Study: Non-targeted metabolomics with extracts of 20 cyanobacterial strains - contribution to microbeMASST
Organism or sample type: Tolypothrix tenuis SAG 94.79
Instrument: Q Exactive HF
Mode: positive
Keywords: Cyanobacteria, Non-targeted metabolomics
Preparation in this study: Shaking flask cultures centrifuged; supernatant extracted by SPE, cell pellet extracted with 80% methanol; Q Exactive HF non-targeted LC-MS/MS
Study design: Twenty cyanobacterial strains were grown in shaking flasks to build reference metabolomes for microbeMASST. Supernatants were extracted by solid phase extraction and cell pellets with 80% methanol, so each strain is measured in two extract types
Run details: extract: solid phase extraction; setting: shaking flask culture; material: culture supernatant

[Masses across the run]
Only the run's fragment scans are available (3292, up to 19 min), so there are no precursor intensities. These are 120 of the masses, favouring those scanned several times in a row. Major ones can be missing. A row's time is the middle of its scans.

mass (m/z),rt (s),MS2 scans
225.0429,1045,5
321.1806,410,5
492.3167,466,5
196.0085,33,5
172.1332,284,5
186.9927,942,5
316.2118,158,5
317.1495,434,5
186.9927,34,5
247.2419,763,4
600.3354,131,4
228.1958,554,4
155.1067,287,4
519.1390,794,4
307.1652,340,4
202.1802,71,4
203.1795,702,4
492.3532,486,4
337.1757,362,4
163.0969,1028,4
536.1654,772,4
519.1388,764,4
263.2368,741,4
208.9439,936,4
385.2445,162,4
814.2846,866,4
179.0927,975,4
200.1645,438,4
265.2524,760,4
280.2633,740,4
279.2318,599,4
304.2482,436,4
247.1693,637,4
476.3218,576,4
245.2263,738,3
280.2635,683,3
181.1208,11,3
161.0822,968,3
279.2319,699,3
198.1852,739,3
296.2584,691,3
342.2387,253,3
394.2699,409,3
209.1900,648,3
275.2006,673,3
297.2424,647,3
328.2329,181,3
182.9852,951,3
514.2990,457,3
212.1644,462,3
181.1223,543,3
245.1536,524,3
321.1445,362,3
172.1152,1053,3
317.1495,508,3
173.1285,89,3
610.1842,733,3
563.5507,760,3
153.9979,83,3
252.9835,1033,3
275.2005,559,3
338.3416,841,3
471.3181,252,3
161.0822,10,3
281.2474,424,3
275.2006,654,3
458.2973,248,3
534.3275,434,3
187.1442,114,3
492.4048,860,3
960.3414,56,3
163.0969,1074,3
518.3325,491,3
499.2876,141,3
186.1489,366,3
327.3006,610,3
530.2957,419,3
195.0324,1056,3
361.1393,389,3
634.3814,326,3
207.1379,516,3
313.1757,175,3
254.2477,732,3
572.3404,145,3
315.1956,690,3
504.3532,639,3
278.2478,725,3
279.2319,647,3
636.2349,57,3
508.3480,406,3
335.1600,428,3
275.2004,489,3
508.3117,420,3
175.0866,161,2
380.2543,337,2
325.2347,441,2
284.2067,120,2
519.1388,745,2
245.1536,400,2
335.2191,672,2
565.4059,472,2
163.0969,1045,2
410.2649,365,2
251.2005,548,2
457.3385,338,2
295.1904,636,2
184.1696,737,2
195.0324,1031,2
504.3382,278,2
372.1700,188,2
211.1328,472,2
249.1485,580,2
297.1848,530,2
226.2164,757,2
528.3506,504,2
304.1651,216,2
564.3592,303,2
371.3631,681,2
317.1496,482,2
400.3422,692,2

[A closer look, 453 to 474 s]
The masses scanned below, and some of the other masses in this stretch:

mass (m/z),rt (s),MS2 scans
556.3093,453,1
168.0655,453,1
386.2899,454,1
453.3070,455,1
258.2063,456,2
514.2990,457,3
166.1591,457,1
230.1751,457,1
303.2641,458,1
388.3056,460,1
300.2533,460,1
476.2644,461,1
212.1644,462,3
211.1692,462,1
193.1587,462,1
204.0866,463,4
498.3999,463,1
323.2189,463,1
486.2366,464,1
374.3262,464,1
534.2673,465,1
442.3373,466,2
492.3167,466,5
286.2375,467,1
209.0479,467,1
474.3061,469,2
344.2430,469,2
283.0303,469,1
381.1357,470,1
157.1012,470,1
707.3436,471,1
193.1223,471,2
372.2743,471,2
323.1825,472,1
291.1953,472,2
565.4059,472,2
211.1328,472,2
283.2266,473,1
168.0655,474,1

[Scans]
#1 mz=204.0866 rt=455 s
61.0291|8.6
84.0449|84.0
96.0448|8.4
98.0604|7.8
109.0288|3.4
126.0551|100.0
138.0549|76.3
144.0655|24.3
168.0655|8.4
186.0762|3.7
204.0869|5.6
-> The ion is C8H14NO5+. Class: Organooxygen compounds.
Peak formulas, by exact mass:
m/z 61.0291 C2H5O2+
m/z 84.0449 C4H6NO+
m/z 96.0448 C5H6NO+
m/z 98.0604 C5H8NO+
m/z 126.0551 C6H8NO2+ (loss of C2H6O3)
m/z 138.0549 C7H8NO2+
m/z 144.0655 C6H10NO3+ (loss of C2H4O2)
m/z 168.0655 C8H10NO3+ (loss of 2 H2O)
m/z 204.0869 C8H14NO5+ precursor

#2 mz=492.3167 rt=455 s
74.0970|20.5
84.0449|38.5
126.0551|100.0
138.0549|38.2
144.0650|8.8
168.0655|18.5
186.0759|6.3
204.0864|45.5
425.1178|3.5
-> Fragments with one fitting formula: 168.0655 C8H10NO3+, 138.0549 C7H8NO2+, 126.0551 C6H8NO2+, 84.0449 C4H6NO+, 74.0970 C4H12N+.

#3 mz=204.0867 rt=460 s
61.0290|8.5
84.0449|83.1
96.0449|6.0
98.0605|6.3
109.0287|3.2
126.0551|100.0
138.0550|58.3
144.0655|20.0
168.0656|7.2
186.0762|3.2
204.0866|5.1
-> The ion is C8H14NO5+. Class: Organooxygen compounds.
Peak formulas, by exact mass:
m/z 61.0290 C2H5O2+
m/z 84.0449 C4H6NO+
m/z 96.0449 C5H6NO+
m/z 98.0605 C5H8NO+
m/z 126.0551 C6H8NO2+ (loss of C2H6O3)
m/z 138.0550 C7H8NO2+
m/z 144.0655 C6H10NO3+ (loss of C2H4O2)
m/z 168.0656 C8H10NO3+ (loss of 2 H2O)
m/z 204.0866 C8H14NO5+ precursor

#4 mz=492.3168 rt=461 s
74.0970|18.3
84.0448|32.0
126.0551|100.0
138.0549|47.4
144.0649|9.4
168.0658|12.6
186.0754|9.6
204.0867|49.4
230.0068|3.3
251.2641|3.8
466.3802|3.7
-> The ion is C24H46NO9+. This ion alone may not settle the call.
Peak formulas, by exact mass:
m/z 74.0970 C4H12N+
m/z 84.0448 C4H6NO+
m/z 126.0551 C6H8NO2+
m/z 138.0549 C7H8NO2+
m/z 144.0649 C6H10NO3+
m/z 168.0658 C8H10NO3+
m/z 204.0867 C8H14NO5+

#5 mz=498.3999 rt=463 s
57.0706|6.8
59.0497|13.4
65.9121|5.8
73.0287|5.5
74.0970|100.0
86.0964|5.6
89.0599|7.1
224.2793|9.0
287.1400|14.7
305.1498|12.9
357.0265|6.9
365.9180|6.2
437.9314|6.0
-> Fragments with one fitting formula: 89.0599 C4H9O2+, 86.0964 C5H12N+, 74.0970 C4H12N+, 73.0287 C3H5O2+, 59.0497 C3H7O+.

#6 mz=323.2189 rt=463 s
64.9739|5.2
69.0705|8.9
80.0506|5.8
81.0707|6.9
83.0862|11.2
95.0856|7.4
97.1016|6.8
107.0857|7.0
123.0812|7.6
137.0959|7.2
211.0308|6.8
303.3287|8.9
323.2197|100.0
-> Tentative composition C17H32NaO4+. This spectrum alone may not be enough to confirm it.
Peak formulas, by exact mass:
m/z 69.0705 C5H9+
m/z 81.0707 C6H9+
m/z 83.0862 C6H11+
m/z 95.0856 C7H11+
m/z 97.1016 C7H13+
m/z 107.0857 C8H11+
m/z 123.0812 C8H11O+
m/z 137.0959 C9H13O+
m/z 323.2197 C17H32NaO4+ precursor

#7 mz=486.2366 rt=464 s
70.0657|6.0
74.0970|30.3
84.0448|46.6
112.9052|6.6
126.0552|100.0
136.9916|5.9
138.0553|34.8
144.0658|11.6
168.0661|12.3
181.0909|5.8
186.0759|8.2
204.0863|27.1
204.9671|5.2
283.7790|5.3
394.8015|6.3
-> Fragments with one fitting formula: 168.0661 C8H10NO3+, 144.0658 C6H10NO3+, 138.0553 C7H8NO2+, 126.0552 C6H8NO2+, 84.0448 C4H6NO+, 74.0970 C4H12N+, 70.0657 C4H8N+.

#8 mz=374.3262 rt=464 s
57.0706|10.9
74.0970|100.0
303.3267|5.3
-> The ion is C21H44NO4+.
Peak formulas, by exact mass:
m/z 57.0706 C4H9+
m/z 74.0970 C4H12N+

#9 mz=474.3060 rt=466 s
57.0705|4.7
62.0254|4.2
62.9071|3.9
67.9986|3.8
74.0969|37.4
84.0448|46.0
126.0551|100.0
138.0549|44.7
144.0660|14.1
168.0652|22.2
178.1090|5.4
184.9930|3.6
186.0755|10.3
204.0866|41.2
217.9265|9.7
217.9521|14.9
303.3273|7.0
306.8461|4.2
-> The ion is C24H44NO8+.
Peak formulas, by exact mass:
m/z 57.0705 C4H9+
m/z 74.0969 C4H12N+
m/z 84.0448 C4H6NO+
m/z 126.0551 C6H8NO2+
m/z 138.0549 C7H8NO2+
m/z 144.0660 C6H10NO3+
m/z 168.0652 C8H10NO3+
m/z 186.0755 C8H12NO4+
m/z 204.0866 C8H14NO5+

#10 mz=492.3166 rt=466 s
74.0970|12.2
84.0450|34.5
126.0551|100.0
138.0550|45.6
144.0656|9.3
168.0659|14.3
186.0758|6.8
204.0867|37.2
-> The ion is C24H46NO9+. This ion alone may not settle the call.
Peak formulas, by exact mass:
m/z 74.0970 C4H12N+
m/z 84.0450 C4H6NO+
m/z 126.0551 C6H8NO2+
m/z 138.0550 C7H8NO2+
m/z 144.0656 C6H10NO3+
m/z 168.0659 C8H10NO3+
m/z 186.0758 C8H12NO4+
m/z 204.0867 C8H14NO5+

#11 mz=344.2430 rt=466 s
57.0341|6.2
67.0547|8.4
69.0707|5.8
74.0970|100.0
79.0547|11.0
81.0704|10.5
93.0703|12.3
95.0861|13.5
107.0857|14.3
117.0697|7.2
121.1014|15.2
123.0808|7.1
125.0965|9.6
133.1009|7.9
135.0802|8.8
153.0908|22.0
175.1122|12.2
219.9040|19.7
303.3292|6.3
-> Tentative composition C18H34NO5+.
Peak formulas, by exact mass:
m/z 57.0341 C3H5O+
m/z 67.0547 C5H7+
m/z 69.0707 C5H9+
m/z 74.0970 C4H12N+
m/z 79.0547 C6H7+
m/z 81.0704 C6H9+
m/z 93.0703 C7H9+
m/z 95.0861 C7H11+
m/z 107.0857 C8H11+
m/z 117.0697 C9H9+
m/z 121.1014 C9H13+
m/z 123.0808 C8H11O+
m/z 125.0965 C8H13O+
m/z 133.1009 C10H13+
m/z 135.0802 C9H11O+
m/z 153.0908 C9H13O2+
m/z 175.1122 C12H15O+

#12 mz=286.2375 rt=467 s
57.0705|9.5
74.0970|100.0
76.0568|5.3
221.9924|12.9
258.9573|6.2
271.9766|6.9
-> The ion is C16H32NO3+.
Peak formulas, by exact mass:
m/z 57.0705 C4H9+
m/z 74.0970 C4H12N+

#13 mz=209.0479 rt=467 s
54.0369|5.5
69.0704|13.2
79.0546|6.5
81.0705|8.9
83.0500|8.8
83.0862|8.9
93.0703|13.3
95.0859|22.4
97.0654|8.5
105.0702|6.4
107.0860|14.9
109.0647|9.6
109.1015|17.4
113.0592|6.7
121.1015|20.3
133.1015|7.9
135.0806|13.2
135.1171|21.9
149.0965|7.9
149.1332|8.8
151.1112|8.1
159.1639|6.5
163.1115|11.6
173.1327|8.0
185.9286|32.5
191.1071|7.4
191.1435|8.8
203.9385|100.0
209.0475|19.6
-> Likely inorganic or metal-containing ion. A better scan would help confirm this.

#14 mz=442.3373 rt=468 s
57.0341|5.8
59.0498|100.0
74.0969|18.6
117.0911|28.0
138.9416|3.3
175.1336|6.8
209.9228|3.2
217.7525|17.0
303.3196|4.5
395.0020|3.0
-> [M+NH4]+ of C21H44O8; best candidate, uncertain: PPG (7), CC(O)COC(C)COC(C)COC(C)COC(C)COC(C)COC(C)CO. Class: Organooxygen compounds.
Ranked candidates for C21H44O8 [M+NH4]+:
PPG (7), CC(O)COC(C)COC(C)COC(C)COC(C)COC(C)COC(C)CO 0.59
CC(O)COCC(C)OCC(C)OCC(C)OCC(C)OCC(C)OCC(C)O 0.07
not listed 0.34
Peak formulas, by exact mass:
m/z 57.0341 C3H5O+
m/z 59.0498 C3H7O+
m/z 117.0911 C6H13O2+
m/z 175.1336 C9H19O3+

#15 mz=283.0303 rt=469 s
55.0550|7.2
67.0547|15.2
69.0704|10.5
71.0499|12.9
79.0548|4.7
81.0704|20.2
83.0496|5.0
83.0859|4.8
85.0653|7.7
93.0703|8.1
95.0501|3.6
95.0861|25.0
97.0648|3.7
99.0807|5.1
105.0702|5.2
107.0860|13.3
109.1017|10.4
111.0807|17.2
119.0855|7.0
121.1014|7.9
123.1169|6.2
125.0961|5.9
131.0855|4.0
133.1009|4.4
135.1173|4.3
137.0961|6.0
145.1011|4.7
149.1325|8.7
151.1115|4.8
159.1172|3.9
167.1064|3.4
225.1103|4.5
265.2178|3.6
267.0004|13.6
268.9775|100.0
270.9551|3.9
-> Fragments with one fitting formula: 81.0704 C6H9+, 69.0704 C5H9+, 67.0547 C5H7+.

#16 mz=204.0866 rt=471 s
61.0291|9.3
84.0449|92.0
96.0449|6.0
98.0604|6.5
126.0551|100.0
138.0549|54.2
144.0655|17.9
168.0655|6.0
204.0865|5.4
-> The ion is C8H14NO5+. Class: Organooxygen compounds.
Peak formulas, by exact mass:
m/z 61.0291 C2H5O2+
m/z 84.0449 C4H6NO+
m/z 96.0449 C5H6NO+
m/z 98.0604 C5H8NO+
m/z 126.0551 C6H8NO2+ (loss of C2H6O3)
m/z 138.0549 C7H8NO2+
m/z 144.0655 C6H10NO3+ (loss of C2H4O2)
m/z 168.0655 C8H10NO3+ (loss of 2 H2O)
m/z 204.0865 C8H14NO5+ precursor

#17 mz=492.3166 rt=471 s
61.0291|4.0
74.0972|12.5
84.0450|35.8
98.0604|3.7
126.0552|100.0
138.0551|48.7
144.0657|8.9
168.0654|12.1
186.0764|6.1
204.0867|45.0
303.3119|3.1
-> The ion is C24H46NO9+. This ion alone may not settle the call.
Peak formulas, by exact mass:
m/z 61.0291 C2H5O2+
m/z 74.0972 C4H12N+
m/z 84.0450 C4H6NO+
m/z 126.0552 C6H8NO2+
m/z 138.0551 C7H8NO2+
m/z 144.0657 C6H10NO3+
m/z 168.0654 C8H10NO3+
m/z 186.0764 C8H12NO4+
m/z 204.0867 C8H14NO5+

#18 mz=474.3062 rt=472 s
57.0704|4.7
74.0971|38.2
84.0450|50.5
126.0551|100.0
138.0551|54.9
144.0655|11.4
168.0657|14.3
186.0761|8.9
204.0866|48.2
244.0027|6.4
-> The ion is C24H44NO8+.
Peak formulas, by exact mass:
m/z 57.0704 C4H9+
m/z 74.0971 C4H12N+
m/z 84.0450 C4H6NO+
m/z 126.0551 C6H8NO2+
m/z 138.0551 C7H8NO2+
m/z 144.0655 C6H10NO3+
m/z 168.0657 C8H10NO3+
m/z 186.0761 C8H12NO4+
m/z 204.0866 C8H14NO5+

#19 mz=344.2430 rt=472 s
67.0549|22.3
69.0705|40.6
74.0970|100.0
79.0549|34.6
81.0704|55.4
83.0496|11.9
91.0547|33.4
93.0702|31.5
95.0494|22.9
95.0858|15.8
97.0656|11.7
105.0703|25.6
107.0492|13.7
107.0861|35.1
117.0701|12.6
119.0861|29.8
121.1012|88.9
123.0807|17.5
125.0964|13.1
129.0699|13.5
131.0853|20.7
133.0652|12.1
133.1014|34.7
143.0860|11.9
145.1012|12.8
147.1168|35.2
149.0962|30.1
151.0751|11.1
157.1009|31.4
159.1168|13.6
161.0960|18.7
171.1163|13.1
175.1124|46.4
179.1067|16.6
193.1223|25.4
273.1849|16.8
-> The ion is C18H34NO5+.
Peak formulas, by exact mass:
m/z 67.0549 C5H7+
m/z 69.0705 C5H9+
m/z 79.0549 C6H7+
m/z 81.0704 C6H9+
m/z 83.0496 C5H7O+
m/z 91.0547 C7H7+
m/z 93.0702 C7H9+
m/z 95.0494 C6H7O+
m/z 95.0858 C7H11+
m/z 97.0656 C6H9O+
m/z 105.0703 C8H9+
m/z 107.0492 C7H7O+
m/z 107.0861 C8H11+
m/z 117.0701 C9H9+
m/z 119.0861 C9H11+
m/z 121.1012 C9H13+
m/z 123.0807 C8H11O+
m/z 125.0964 C8H13O+
m/z 129.0699 C10H9+
m/z 131.0853 C10H11+
m/z 133.0652 C9H9O+
m/z 133.1014 C10H13+
m/z 143.0860 C11H11+
m/z 145.1012 C11H13+
m/z 147.1168 C11H15+
m/z 149.0962 C10H13O+
m/z 151.0751 C9H11O2+
m/z 157.1009 C12H13+
m/z 159.1168 C12H15+
m/z 161.0960 C11H13O+
m/z 171.1163 C13H15+
m/z 175.1124 C12H15O+
m/z 179.1067 C11H15O2+
m/z 273.1849 C18H25O2+

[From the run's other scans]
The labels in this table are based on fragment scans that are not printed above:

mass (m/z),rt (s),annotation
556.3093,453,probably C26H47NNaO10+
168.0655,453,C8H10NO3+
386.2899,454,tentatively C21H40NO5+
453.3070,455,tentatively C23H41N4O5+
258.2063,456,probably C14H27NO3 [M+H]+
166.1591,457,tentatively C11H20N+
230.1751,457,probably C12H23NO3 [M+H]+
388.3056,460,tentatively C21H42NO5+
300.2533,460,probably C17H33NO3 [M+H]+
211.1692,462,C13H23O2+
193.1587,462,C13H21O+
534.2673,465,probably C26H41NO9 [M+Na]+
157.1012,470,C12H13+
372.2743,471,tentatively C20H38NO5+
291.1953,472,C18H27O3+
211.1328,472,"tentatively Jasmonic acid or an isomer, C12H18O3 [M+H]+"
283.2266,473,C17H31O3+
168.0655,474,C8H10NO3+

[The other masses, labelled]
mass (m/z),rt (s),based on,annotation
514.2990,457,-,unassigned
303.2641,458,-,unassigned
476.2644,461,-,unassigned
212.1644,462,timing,probably [M+H-H2O]+ of the molecule that gives 230.1751 (C12H23NO3)
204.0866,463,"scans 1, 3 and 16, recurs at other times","C8H14NO5+ (perhaps background, or a peak's tail)"
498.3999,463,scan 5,unassigned
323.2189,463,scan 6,tentatively C17H32NaO4+
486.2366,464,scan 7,unassigned
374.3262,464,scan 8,C21H44NO4+
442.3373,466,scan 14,"tentatively PPG (7), C21H44O8 [M+NH4]+, usually a lab contaminant"
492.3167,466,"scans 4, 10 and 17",probably C24H46NO9+
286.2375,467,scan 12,C16H32NO3+
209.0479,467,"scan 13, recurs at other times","probably an inorganic or metal-containing ion (perhaps background, or a peak's tail)"
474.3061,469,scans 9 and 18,C24H44NO8+
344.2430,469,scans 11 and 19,tentatively C18H34NO5+
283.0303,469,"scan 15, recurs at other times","unassigned (perhaps background, or a peak's tail)"
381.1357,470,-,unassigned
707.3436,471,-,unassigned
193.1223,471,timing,probably [M+H-H2O]+ of the molecule that gives 211.1328 (tentatively Jasmonic acid or an isomer)
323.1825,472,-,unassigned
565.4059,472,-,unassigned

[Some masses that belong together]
- At 457 s, 2 masses probably come from one molecule, C12H23NO3: 230.1751 [M+H]+ and 212.1644 [M+H-H2O]+.
- At 472 s, 2 masses probably come from one molecule, tentatively Jasmonic acid or an isomer (C12H18O3): 211.1328 [M+H]+ and 193.1223 [M+H-H2O]+.